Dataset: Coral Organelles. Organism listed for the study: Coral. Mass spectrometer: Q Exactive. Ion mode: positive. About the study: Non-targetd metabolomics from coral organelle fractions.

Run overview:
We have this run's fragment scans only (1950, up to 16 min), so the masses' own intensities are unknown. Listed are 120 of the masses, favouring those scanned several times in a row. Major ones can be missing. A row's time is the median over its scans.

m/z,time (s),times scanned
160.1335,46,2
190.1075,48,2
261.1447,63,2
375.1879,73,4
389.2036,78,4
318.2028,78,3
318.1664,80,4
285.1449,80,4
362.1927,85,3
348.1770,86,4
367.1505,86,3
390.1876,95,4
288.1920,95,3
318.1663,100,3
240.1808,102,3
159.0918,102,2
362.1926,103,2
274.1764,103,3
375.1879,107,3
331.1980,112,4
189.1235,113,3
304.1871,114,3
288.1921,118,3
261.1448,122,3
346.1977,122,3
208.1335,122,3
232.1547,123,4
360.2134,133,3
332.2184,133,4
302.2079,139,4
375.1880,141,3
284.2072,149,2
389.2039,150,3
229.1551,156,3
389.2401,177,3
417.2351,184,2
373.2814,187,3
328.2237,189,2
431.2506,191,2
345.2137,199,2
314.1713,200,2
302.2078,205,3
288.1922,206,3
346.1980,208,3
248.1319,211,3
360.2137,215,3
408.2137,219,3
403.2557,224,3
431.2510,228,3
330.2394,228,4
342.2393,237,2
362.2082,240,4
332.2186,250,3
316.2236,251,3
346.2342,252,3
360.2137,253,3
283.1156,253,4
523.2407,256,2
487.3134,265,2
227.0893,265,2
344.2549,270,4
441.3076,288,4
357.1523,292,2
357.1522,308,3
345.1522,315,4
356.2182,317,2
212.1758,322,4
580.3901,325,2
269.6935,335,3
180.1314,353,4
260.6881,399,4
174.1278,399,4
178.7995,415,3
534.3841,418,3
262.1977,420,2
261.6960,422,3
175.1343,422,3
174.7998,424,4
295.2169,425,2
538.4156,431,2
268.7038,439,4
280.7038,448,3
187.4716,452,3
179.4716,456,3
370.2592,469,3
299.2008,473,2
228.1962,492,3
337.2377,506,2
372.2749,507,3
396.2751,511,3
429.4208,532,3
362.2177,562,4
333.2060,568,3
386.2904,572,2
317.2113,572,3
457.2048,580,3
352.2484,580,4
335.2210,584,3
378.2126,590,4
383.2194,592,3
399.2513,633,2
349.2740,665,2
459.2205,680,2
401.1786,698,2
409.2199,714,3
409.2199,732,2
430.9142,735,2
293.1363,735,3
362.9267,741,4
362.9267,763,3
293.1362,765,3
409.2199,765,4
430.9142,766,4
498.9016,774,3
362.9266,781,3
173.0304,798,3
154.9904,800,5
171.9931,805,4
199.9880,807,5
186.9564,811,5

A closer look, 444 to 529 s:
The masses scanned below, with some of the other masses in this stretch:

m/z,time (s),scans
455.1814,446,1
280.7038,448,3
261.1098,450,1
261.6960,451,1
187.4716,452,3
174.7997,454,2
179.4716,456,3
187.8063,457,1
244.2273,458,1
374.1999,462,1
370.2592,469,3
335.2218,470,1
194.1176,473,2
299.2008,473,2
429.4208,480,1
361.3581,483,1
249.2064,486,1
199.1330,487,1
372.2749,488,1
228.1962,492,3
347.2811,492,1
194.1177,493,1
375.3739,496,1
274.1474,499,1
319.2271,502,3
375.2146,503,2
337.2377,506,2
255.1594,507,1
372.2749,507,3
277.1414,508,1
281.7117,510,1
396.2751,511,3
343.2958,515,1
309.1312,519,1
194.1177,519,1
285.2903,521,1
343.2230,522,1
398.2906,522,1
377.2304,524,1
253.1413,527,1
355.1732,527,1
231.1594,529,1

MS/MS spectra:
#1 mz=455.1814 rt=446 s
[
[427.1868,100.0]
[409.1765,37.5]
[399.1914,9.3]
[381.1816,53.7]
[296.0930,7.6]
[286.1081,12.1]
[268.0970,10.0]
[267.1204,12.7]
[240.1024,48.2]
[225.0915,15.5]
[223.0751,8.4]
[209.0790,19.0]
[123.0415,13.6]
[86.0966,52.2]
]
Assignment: Ion C24H27N2O7+, likely [M+H]+ of C24H26N2O7; structure open. Estimated probability 0.98.
Peak assignments: 86.0966 = C5H12N+; 223.0751 = C15H11O2+; 225.0915 = C15H13O2+; 240.1024 = C15H14NO2+; 268.0970 = C16H14NO3+; 286.1081 = C16H16NO4+; 296.0930 = C17H14NO4+; 381.1816 = C22H25N2O4+ loss of C2H2O3; 399.1914 = C22H27N2O5+ loss of C2O2; 409.1765 = C23H25N2O5+ loss of CH2O2; 427.1868 = C23H27N2O6+ loss of CO

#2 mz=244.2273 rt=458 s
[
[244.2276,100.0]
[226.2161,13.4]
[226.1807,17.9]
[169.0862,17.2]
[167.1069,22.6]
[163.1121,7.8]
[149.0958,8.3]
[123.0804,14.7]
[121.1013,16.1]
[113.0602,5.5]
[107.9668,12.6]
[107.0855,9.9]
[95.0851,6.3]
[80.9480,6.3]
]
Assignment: Mass differences fit H2O to 226.2161.

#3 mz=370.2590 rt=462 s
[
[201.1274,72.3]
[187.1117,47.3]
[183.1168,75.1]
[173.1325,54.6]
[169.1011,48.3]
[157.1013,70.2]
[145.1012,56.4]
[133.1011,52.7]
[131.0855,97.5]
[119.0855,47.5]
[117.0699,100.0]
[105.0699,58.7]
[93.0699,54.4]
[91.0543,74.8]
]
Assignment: The ion is C20H36NO5+. Estimated probability 1.00.
Peak assignments: 91.0543 = C7H7+; 93.0699 = C7H9+; 105.0699 = C8H9+; 117.0699 = C9H9+; 119.0855 = C9H11+; 131.0855 = C10H11+; 133.1011 = C10H13+; 145.1012 = C11H13+; 157.1013 = C12H13+; 169.1011 = C13H13+; 173.1325 = C13H17+; 183.1168 = C14H15+; 187.1117 = C13H15O+; 201.1274 = C14H17O+

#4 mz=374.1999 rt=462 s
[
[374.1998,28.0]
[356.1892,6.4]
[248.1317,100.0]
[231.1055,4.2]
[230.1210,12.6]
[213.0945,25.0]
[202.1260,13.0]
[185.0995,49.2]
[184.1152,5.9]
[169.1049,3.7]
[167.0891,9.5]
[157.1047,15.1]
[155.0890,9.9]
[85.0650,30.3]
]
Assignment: Ion C18H32NO5S+, likely [M+H]+ of C18H31NO5S; structure open. Estimated probability 0.96.
Peak assignments: 85.0650 = C5H9O+; 155.0890 = C9H15S+; 157.1047 = C9H17S+; 167.0891 = C10H15S+; 184.1152 = C10H18NS+; 185.0995 = C10H17OS+; 202.1260 = C10H20NOS+; 213.0945 = C11H17O2S+; 230.1210 = C11H20NO2S+; 231.1055 = C11H19O3S+; 248.1317 = C11H22NO3S+; 356.1892 = C18H30NO4S+ loss of H2O; 374.1998 = C18H32NO5S+ precursor

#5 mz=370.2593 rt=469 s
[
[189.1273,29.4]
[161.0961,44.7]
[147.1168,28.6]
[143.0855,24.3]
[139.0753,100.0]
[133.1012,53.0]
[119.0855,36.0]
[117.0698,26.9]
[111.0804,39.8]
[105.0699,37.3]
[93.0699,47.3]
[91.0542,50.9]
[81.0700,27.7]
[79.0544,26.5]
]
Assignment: The ion is C20H36NO5+. Estimated probability 1.00.
Peak assignments: 79.0544 = C6H7+; 81.0700 = C6H9+; 91.0542 = C7H7+; 93.0699 = C7H9+; 105.0699 = C8H9+; 111.0804 = C7H11O+; 117.0698 = C9H9+; 119.0855 = C9H11+; 133.1012 = C10H13+; 139.0753 = C8H11O2+; 143.0855 = C11H11+; 147.1168 = C11H15+; 161.0961 = C11H13O+; 189.1273 = C13H17O+

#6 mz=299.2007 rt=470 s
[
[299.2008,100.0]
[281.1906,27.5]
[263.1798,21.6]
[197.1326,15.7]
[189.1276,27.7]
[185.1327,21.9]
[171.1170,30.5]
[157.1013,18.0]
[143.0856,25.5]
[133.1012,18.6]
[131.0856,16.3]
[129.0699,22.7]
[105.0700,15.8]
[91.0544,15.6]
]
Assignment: The ion is C20H27O2+. Estimated probability 1.00.
Peak assignments: 91.0544 = C7H7+; 105.0700 = C8H9+; 129.0699 = C10H9+; 131.0856 = C10H11+; 133.1012 = C10H13+; 143.0856 = C11H11+; 157.1013 = C12H13+; 171.1170 = C13H15+; 185.1327 = C14H17+; 189.1276 = C13H17O+; 197.1326 = C15H17+; 263.1798 = C20H23+ loss of 2 H2O; 281.1906 = C20H25O+ loss of H2O; 299.2008 = C20H27O2+ precursor

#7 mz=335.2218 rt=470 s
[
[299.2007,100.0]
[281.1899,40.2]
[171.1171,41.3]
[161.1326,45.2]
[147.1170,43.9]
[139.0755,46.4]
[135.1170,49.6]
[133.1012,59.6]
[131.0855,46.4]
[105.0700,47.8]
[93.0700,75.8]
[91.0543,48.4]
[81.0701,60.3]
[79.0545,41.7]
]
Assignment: The ion is C20H31O4+. Estimated probability 1.00.
Peak assignments: 79.0545 = C6H7+; 81.0701 = C6H9+; 91.0543 = C7H7+; 93.0700 = C7H9+; 105.0700 = C8H9+; 131.0855 = C10H11+; 133.1012 = C10H13+; 135.1170 = C10H15+; 139.0755 = C8H11O2+; 147.1170 = C11H15+; 161.1326 = C12H17+; 171.1171 = C13H15+; 281.1899 = C20H25O+ loss of 3 H2O; 299.2007 = C20H27O2+ loss of 2 H2O

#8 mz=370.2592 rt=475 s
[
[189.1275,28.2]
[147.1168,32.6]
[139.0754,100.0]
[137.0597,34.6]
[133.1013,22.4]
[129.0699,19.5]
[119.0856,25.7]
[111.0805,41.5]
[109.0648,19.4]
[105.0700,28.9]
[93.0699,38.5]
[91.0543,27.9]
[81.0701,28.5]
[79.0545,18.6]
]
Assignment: The ion is C20H36NO5+. Estimated probability 1.00.
Peak assignments: 79.0545 = C6H7+; 81.0701 = C6H9+; 91.0543 = C7H7+; 93.0699 = C7H9+; 105.0700 = C8H9+; 109.0648 = C7H9O+; 111.0805 = C7H11O+; 119.0856 = C9H11+; 129.0699 = C10H9+; 133.1013 = C10H13+; 137.0597 = C8H9O2+; 139.0754 = C8H11O2+; 147.1168 = C11H15+; 189.1275 = C13H17O+

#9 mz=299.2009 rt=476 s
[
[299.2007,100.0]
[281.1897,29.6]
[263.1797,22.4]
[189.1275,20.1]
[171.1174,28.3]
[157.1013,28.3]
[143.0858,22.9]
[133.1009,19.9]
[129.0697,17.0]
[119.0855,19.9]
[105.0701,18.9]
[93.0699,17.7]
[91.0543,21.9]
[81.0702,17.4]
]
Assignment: The ion is C20H27O2+. Estimated probability 1.00.
Peak assignments: 81.0702 = C6H9+; 91.0543 = C7H7+; 93.0699 = C7H9+; 105.0701 = C8H9+; 119.0855 = C9H11+; 129.0697 = C10H9+; 133.1009 = C10H13+; 143.0858 = C11H11+; 157.1013 = C12H13+; 171.1174 = C13H15+; 189.1275 = C13H17O+; 263.1797 = C20H23+ loss of 2 H2O; 281.1897 = C20H25O+ loss of H2O; 299.2007 = C20H27O2+ precursor

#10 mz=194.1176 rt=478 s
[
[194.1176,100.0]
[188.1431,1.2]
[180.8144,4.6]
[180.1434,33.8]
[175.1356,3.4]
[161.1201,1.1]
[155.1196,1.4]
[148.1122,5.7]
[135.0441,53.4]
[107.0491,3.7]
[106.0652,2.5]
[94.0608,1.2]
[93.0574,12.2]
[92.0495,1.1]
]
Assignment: Ion C11H16NO2+, likely [M+H]+ of C11H15NO2; structure open. Estimated probability 0.94.
Peak assignments: 93.0574 = C6H7N+•; 106.0652 = C7H8N+ loss of C4H8O2; 107.0491 = C7H7O+ loss of C4H9NO; 135.0441 = C8H7O2+ loss of C3H9N; 148.1122 = C10H14N+ loss of CH2O2; 194.1176 = C11H16NO2+ precursor

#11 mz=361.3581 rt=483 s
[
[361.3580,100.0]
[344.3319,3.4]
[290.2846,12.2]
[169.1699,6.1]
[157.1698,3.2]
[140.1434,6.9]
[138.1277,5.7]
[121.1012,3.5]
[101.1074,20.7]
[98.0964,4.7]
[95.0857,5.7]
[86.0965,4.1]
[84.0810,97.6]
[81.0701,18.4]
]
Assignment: Ion C24H45N2+, likely [M+H]+ of C24H44N2; structure open. Estimated probability 0.96.
Peak assignments: 81.0701 = C6H9+; 84.0810 = C5H10N+; 86.0965 = C5H12N+; 95.0857 = C7H11+; 98.0964 = C6H12N+; 101.1074 = C5H13N2+; 138.1277 = C9H16N+; 140.1434 = C9H18N+; 169.1699 = C10H21N2+; 290.2846 = C20H36N+ loss of C4H9N; 361.3580 = C24H45N2+ precursor

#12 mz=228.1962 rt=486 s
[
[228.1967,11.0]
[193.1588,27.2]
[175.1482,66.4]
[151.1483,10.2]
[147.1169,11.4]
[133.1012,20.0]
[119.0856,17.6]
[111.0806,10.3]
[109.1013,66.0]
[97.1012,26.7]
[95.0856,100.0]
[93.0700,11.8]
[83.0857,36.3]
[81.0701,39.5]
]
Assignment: The ion is C13H26NO2+. Estimated probability 1.00. Likely class: Fatty Acyls.
Peak assignments: 81.0701 = C6H9+; 83.0857 = C6H11+; 93.0700 = C7H9+; 95.0856 = C7H11+; 97.1012 = C7H13+; 109.1013 = C8H13+; 111.0806 = C7H11O+; 119.0856 = C9H11+; 133.1012 = C10H13+; 147.1169 = C11H15+; 151.1483 = C11H19+ loss of C2H7NO2; 175.1482 = C13H19+ loss of 2 H2O + NH3; 193.1588 = C13H21O+ loss of H2O + NH3; 228.1967 = C13H26NO2+ precursor

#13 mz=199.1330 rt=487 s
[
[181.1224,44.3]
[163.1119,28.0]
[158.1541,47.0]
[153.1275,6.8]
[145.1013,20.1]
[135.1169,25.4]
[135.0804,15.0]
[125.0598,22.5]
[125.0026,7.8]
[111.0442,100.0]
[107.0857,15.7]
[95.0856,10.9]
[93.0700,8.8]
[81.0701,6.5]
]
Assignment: Ion C11H19O3+, likely [M+H]+ of C11H18O3; structure open. Estimated probability 0.95.
Peak assignments: 81.0701 = C6H9+; 93.0700 = C7H9+; 95.0856 = C7H11+; 107.0857 = C8H11+ loss of C3H8O3; 111.0442 = C6H7O2+ loss of C5H12O; 125.0598 = C7H9O2+ loss of C4H10O; 135.0804 = C9H11O+; 135.1169 = C10H15+ loss of CH2O2 + H2O; 145.1013 = C11H13+ loss of 3 H2O; 153.1275 = C10H17O+ loss of CH2O2; 163.1119 = C11H15O+ loss of 2 H2O; 181.1224 = C11H17O2+ loss of H2O

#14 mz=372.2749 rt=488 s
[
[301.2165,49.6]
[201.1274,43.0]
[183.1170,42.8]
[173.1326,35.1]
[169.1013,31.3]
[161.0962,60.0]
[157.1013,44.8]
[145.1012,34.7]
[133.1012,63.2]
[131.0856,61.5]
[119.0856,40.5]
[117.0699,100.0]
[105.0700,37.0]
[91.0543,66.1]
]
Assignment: The ion is C20H38NO5+. Estimated probability 1.00. Likely class: Fatty Acyls.
Peak assignments: 91.0543 = C7H7+; 105.0700 = C8H9+; 117.0699 = C9H9+; 119.0856 = C9H11+; 131.0856 = C10H11+; 133.1012 = C10H13+; 145.1012 = C11H13+; 157.1013 = C12H13+; 161.0962 = C11H13O+; 169.1013 = C13H13+; 173.1326 = C13H17+; 183.1170 = C14H15+; 201.1274 = C14H17O+; 301.2165 = C20H29O2+

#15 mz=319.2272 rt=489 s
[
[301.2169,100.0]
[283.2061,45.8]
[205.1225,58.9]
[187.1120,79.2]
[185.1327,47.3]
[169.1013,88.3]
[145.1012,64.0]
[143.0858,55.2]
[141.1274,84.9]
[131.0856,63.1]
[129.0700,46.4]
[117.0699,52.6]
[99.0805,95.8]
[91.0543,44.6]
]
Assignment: The ion is C20H31O3+. Estimated probability 1.00.
Peak assignments: 91.0543 = C7H7+; 99.0805 = C6H11O+; 117.0699 = C9H9+; 129.0700 = C10H9+; 131.0856 = C10H11+; 141.1274 = C9H17O+; 143.0858 = C11H11+; 145.1012 = C11H13+; 169.1013 = C13H13+; 185.1327 = C14H17+; 187.1120 = C13H15O+; 205.1225 = C13H17O2+; 283.2061 = C20H27O+ loss of 2 H2O; 301.2169 = C20H29O2+ loss of H2O

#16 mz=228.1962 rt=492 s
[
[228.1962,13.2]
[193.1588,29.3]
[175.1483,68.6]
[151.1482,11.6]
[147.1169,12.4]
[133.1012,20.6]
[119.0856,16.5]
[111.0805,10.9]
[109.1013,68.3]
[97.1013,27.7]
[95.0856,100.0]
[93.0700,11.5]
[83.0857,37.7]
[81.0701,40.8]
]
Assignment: The ion is C13H26NO2+. Estimated probability 1.00. Likely class: Fatty Acyls.
Peak assignments: 81.0701 = C6H9+; 83.0857 = C6H11+; 93.0700 = C7H9+; 95.0856 = C7H11+; 97.1013 = C7H13+; 109.1013 = C8H13+; 111.0805 = C7H11O+; 119.0856 = C9H11+; 133.1012 = C10H13+; 147.1169 = C11H15+; 151.1482 = C11H19+ loss of C2H7NO2; 175.1483 = C13H19+ loss of 2 H2O + NH3; 193.1588 = C13H21O+ loss of H2O + NH3; 228.1962 = C13H26NO2+ precursor

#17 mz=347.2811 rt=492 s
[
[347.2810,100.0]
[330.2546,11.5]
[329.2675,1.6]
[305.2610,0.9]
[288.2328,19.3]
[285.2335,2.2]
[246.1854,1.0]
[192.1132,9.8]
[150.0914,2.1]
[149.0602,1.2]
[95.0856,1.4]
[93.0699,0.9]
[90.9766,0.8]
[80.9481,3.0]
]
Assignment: The ion is C20H35N4O+. Estimated probability 0.99.
Peak assignments: 93.0699 = C7H9+; 95.0856 = C7H11+; 150.0914 = C9H12NO+; 192.1132 = C10H14N3O+; 246.1854 = C16H24NO+; 285.2335 = C19H29N2+ loss of CH6N2O; 288.2328 = C19H30NO+ loss of CH5N3; 330.2546 = C20H32N3O+ loss of NH3; 347.2810 = C20H35N4O+ precursor

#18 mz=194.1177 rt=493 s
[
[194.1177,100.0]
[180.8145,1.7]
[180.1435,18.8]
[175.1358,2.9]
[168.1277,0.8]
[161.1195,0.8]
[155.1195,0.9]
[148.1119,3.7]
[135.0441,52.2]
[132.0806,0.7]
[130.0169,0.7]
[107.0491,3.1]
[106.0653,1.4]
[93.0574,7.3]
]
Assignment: Ion C11H16NO2+, likely [M+H]+ of C11H15NO2; structure open. Estimated probability 0.94.
Structure candidates for C11H15NO2 [M+H]+, most likely first: 2-phenyl-2-(propylamino)acetic acid, CCCNC(C(=O)O)c1ccccc1 0.12; something else 0.88
Peak assignments: 93.0574 = C6H7N+•; 107.0491 = C7H7O+ loss of C4H9NO; 135.0441 = C8H7O2+ loss of C3H9N; 148.1119 = C10H14N+ loss of CH2O2; 194.1177 = C11H16NO2+ precursor

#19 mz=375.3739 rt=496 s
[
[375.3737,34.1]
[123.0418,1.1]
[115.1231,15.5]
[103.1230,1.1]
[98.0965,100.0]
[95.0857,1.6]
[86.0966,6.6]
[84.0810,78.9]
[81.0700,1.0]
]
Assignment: Formula only (level 4): ion C25H47N2+; adduct uncertain.
Peak assignments: 84.0810 = C5H10N+; 86.0966 = C5H12N+; 98.0965 = C6H12N+; 115.1231 = C6H15N2+; 375.3737 = C25H47N2+ precursor

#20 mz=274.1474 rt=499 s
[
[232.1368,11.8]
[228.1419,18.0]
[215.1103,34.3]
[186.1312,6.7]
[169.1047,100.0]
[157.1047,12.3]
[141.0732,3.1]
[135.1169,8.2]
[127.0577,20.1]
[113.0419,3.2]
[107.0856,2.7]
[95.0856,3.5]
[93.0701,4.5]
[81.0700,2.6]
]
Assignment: Ion C13H24NO3S+, likely [M+H]+ of C13H23NO3S; structure open. Estimated probability 0.95. Likely class: Carboxylic acids and derivatives.
Peak assignments: 93.0701 = C7H9+; 127.0577 = C7H11S+; 135.1169 = C10H15+; 157.1047 = C9H17S+; 169.1047 = C10H17S+; 186.1312 = C10H20NS+ loss of C3H4O3; 215.1103 = C11H19O2S+ loss of C2H5NO; 228.1419 = C12H22NOS+ loss of CH2O2; 232.1368 = C11H22NO2S+ loss of C2H2O

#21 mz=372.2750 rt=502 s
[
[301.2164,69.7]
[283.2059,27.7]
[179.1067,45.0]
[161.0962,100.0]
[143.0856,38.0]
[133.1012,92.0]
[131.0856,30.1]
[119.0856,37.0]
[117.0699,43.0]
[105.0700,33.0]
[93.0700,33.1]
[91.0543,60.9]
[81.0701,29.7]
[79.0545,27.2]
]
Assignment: Ion C20H38NO5+, likely [M+NH4]+ of C20H34O5; structure open. Estimated probability 0.92. Likely class: Fatty Acyls.
Structure candidates for C20H34O5 [M+NH4]+, most likely first: 13,14-dihydro-15-keto-PGF2alpha (LMFA03010027), CCCCCC(=O)CCC1C(O)CC(O)C1CC=CCCCC(=O)O 0.35; something else 0.65
Peak assignments: 79.0545 = C6H7+; 81.0701 = C6H9+; 91.0543 = C7H7+; 93.0700 = C7H9+; 105.0700 = C8H9+; 117.0699 = C9H9+; 119.0856 = C9H11+; 131.0856 = C10H11+; 133.1012 = C10H13+; 143.0856 = C11H11+; 161.0962 = C11H13O+; 179.1067 = C11H15O2+; 283.2059 = C20H27O+; 301.2164 = C20H29O2+

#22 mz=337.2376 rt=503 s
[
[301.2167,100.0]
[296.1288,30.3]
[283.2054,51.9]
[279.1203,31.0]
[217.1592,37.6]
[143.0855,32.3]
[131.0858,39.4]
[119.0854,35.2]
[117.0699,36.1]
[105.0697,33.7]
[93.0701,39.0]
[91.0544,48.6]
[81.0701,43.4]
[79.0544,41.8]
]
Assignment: Elutes with scan 21, and the two masses fit one molecule, C20H34O5, as [M+NH4]+ there and [M+H-H2O]+ here. So this ion is probably C20H33O4+.
Peak assignments: 79.0544 = C6H7+; 81.0701 = C6H9+; 91.0544 = C7H7+; 93.0701 = C7H9+; 105.0697 = C8H9+; 117.0699 = C9H9+; 119.0854 = C9H11+; 131.0858 = C10H11+; 143.0855 = C11H11+; 217.1592 = C15H21O+; 283.2054 = C20H27O+ loss of 3 H2O; 301.2167 = C20H29O2+ loss of 2 H2O

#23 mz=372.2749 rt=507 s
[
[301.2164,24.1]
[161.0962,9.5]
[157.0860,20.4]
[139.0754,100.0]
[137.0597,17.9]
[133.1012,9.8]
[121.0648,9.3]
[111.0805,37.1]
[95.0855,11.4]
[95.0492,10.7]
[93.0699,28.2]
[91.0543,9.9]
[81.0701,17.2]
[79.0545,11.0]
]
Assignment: Ion C20H38NO5+, likely [M+NH4]+ of C20H34O5; structure open. Estimated probability 0.98. Likely class: Fatty Acyls.
Peak assignments: 79.0545 = C6H7+; 81.0701 = C6H9+; 91.0543 = C7H7+; 93.0699 = C7H9+; 95.0492 = C6H7O+; 95.0855 = C7H11+; 111.0805 = C7H11O+; 121.0648 = C8H9O+; 133.1012 = C10H13+; 137.0597 = C8H9O2+; 139.0754 = C8H11O2+; 157.0860 = C8H13O3+; 161.0962 = C11H13O+; 301.2164 = C20H29O2+

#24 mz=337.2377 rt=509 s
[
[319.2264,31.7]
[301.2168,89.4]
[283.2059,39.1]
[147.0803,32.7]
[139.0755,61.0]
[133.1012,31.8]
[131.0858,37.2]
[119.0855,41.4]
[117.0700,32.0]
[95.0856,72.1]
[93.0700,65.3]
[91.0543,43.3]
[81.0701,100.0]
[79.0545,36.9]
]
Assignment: Elutes with scan 21, and the two masses fit one molecule, C20H34O5, as [M+NH4]+ there and [M+H-H2O]+ here. The ion is then C20H33O4+.
Peak assignments: 79.0545 = C6H7+; 81.0701 = C6H9+; 91.0543 = C7H7+; 93.0700 = C7H9+; 95.0856 = C7H11+; 117.0700 = C9H9+; 119.0855 = C9H11+; 131.0858 = C10H11+; 133.1012 = C10H13+; 139.0755 = C8H11O2+; 147.0803 = C10H11O+; 283.2059 = C20H27O+ loss of 3 H2O; 301.2168 = C20H29O2+ loss of 2 H2O; 319.2264 = C20H31O3+ loss of H2O

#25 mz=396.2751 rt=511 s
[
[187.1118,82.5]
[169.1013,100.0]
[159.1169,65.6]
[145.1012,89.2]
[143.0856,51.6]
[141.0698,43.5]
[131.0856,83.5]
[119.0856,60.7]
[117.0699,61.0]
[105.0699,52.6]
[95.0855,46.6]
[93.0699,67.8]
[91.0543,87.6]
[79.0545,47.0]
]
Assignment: The ion is C22H38NO5+. Estimated probability 1.00.
Peak assignments: 79.0545 = C6H7+; 91.0543 = C7H7+; 93.0699 = C7H9+; 95.0855 = C7H11+; 105.0699 = C8H9+; 117.0699 = C9H9+; 119.0856 = C9H11+; 131.0856 = C10H11+; 141.0698 = C11H9+; 143.0856 = C11H11+; 145.1012 = C11H13+; 159.1169 = C12H15+; 169.1013 = C13H13+; 187.1118 = C13H15O+

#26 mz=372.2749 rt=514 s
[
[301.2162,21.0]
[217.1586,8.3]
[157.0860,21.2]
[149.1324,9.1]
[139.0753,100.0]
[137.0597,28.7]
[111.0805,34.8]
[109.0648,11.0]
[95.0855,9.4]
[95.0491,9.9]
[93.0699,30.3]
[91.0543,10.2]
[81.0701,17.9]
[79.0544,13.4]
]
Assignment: Ion C20H38NO5+, likely [M+NH4]+ of C20H34O5; structure open. Estimated probability 0.98. Likely class: Fatty Acyls.
Peak assignments: 79.0544 = C6H7+; 81.0701 = C6H9+; 91.0543 = C7H7+; 93.0699 = C7H9+; 95.0491 = C6H7O+; 95.0855 = C7H11+; 109.0648 = C7H9O+; 111.0805 = C7H11O+; 137.0597 = C8H9O2+; 139.0753 = C8H11O2+; 149.1324 = C11H17+; 157.0860 = C8H13O3+; 301.2162 = C20H29O2+

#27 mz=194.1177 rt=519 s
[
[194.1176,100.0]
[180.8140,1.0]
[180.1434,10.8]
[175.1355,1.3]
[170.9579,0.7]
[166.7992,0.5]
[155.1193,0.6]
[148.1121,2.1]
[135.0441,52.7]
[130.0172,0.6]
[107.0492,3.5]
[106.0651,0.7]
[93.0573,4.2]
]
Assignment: The ion is C11H16NO2+. Estimated probability 1.00.
Peak assignments: 107.0492 = C7H7O+ loss of C4H9NO; 135.0441 = C8H7O2+ loss of C3H9N; 194.1176 = C11H16NO2+ precursor

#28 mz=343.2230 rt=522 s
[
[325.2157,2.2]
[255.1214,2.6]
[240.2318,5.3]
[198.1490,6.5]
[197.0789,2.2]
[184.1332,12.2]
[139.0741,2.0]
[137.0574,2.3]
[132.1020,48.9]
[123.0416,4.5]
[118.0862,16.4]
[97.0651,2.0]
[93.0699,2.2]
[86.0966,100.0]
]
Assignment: Ion C17H31N2O5+, likely [M+H]+ of C17H30N2O5; structure open. Estimated probability 0.97. Likely class: Carboxylic acids and derivatives.
Structure candidates for C17H30N2O5 [M+H]+, most likely first: CC(C)CC(=O)C(=O)NC(CC(C)C)C(=O)NC(C(=O)O)C(C)C (in silico) 0.07; CCC(C)C(=O)C(=O)NC(CC(C)C)C(=O)NC(C(=O)O)C(C)C (in silico) 0.03; something else 0.90
Peak assignments: 86.0966 = C5H12N+; 118.0862 = C5H12NO2+; 132.1020 = C6H14NO2+; 184.1332 = C10H18NO2+; 198.1490 = C11H20NO2+; 240.2318 = C15H30NO+

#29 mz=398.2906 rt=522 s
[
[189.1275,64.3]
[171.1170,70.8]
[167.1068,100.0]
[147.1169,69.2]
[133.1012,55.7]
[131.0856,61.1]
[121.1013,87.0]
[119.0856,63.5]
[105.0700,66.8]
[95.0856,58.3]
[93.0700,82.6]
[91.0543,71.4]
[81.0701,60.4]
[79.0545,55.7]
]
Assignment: Ion C22H40NO5+, likely [M+NH4]+ of C22H36O5; structure open. Estimated probability 0.96.
Peak assignments: 79.0545 = C6H7+; 81.0701 = C6H9+; 91.0543 = C7H7+; 93.0700 = C7H9+; 95.0856 = C7H11+; 105.0700 = C8H9+; 119.0856 = C9H11+; 121.1013 = C9H13+; 131.0856 = C10H11+; 133.1012 = C10H13+; 147.1169 = C11H15+; 167.1068 = C10H15O2+; 171.1170 = C13H15+; 189.1275 = C13H17O+

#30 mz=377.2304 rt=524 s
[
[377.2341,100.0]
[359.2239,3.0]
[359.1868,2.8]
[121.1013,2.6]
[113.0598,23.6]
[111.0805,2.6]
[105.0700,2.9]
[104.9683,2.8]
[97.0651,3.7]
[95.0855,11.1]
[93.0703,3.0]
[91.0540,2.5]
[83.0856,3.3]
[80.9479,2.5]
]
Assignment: Formula candidates: C20H34NaO5+, score 0.09. Small ions: 121.1013 C9H13+, 113.0598 C6H9O2+, 111.0805 C7H11O+, 105.0700 C8H9+, 97.0651 C6H9O+, 95.0855 C7H11+, 93.0703 C7H9+, 91.0540 C7H7+, 83.0856 C6H11+.

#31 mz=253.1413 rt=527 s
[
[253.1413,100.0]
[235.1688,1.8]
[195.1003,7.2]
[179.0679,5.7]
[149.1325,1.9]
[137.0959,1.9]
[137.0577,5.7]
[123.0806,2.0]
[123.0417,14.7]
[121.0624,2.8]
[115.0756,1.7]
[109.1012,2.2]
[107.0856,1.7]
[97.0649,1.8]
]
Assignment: Ion C12H22NaO4+, likely [M+Na]+ of C12H22O4; structure open. Estimated probability 0.90.
Peak assignments: 97.0649 = C6H9O+; 107.0856 = C8H11+; 109.1012 = C8H13+; 115.0756 = C6H11O2+; 121.0624 = C6H10NaO+; 123.0417 = C5H8NaO2+; 123.0806 = C8H11O+; 137.0577 = C6H10NaO2+; 137.0959 = C9H13O+; 149.1325 = C11H17+; 179.0679 = C8H12NaO3+ loss of C4H10O; 195.1003 = C9H16NaO3+ loss of C3H6O; 253.1413 = C12H22NaO4+ precursor

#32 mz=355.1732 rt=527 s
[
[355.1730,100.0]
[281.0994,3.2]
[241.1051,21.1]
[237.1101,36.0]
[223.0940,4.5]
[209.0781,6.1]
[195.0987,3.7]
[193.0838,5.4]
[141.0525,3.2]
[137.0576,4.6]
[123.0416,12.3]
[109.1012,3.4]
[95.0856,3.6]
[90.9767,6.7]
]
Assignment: Best ion formula, uncertain: C16H28NaO7+. Estimated probability 0.82.
Peak assignments: 95.0856 = C7H11+; 109.1012 = C8H13+; 123.0416 = C5H8NaO2+; 137.0576 = C6H10NaO2+; 141.0525 = C5H10NaO3+; 193.0838 = C9H14NaO3+; 195.0987 = C9H16NaO3+; 209.0781 = C9H14NaO4+; 223.0940 = C10H16NaO4+; 237.1101 = C11H18NaO4+; 241.1051 = C10H18NaO5+; 281.0994 = C12H18NaO6+ loss of C4H10O; 355.1730 = C16H28NaO7+ precursor

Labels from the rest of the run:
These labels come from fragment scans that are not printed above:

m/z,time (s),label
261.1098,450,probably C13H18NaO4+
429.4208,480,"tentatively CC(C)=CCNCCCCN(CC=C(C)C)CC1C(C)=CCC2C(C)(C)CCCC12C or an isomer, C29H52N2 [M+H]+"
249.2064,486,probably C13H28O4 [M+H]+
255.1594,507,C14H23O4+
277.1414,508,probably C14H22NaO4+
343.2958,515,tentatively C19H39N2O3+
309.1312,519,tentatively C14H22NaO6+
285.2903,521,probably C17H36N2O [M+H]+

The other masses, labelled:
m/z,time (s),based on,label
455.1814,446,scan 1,probably C24H26N2O7 [M+H]+
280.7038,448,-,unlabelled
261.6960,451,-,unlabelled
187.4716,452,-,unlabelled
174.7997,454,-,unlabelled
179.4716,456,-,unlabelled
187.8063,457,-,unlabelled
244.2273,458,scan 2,unlabelled
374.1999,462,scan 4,probably C18H31NO5S [M+H]+
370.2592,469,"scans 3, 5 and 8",C20H36NO5+
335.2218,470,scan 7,C20H31O4+
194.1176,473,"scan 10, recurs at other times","probably C11H15NO2 [M+H]+ (perhaps background, or a peak's tail)"
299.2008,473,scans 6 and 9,C20H27O2+
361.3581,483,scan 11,probably C24H44N2 [M+H]+
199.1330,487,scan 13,probably C11H18O3 [M+H]+
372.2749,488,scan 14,C20H38NO5+
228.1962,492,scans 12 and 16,C13H26NO2+
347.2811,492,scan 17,C20H35N4O+
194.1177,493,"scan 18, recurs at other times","probably C11H15NO2 [M+H]+ (perhaps background, or a peak's tail)"
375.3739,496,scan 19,C25H47N2+
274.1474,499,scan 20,probably C13H23NO3S [M+H]+
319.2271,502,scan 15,C20H31O3+
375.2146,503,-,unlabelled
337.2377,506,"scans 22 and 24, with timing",probably [M+H-H2O]+ of the molecule that gives 372.2749 (C20H34O5)
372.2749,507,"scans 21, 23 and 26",probably C20H34O5 [M+NH4]+
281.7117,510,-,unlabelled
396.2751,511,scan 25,C22H38NO5+
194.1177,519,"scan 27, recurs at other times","C11H16NO2+ (perhaps background, or a peak's tail)"
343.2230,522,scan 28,probably C17H30N2O5 [M+H]+
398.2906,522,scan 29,probably C22H36O5 [M+NH4]+
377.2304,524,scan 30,unlabelled
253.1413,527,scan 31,probably C12H22O4 [M+Na]+
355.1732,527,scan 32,tentatively C16H28NaO7+
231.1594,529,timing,probably [M+H]+ of the molecule that gives 253.1413 (C12H22O4)

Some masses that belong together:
- At 507 s, 2 masses probably come from one molecule, C20H34O5: 372.2749 [M+NH4]+ and 337.2377 [M+H-H2O]+.
- At 527 s, 2 masses probably come from one molecule, C12H22O4: 253.1413 [M+Na]+ and 231.1594 [M+H]+.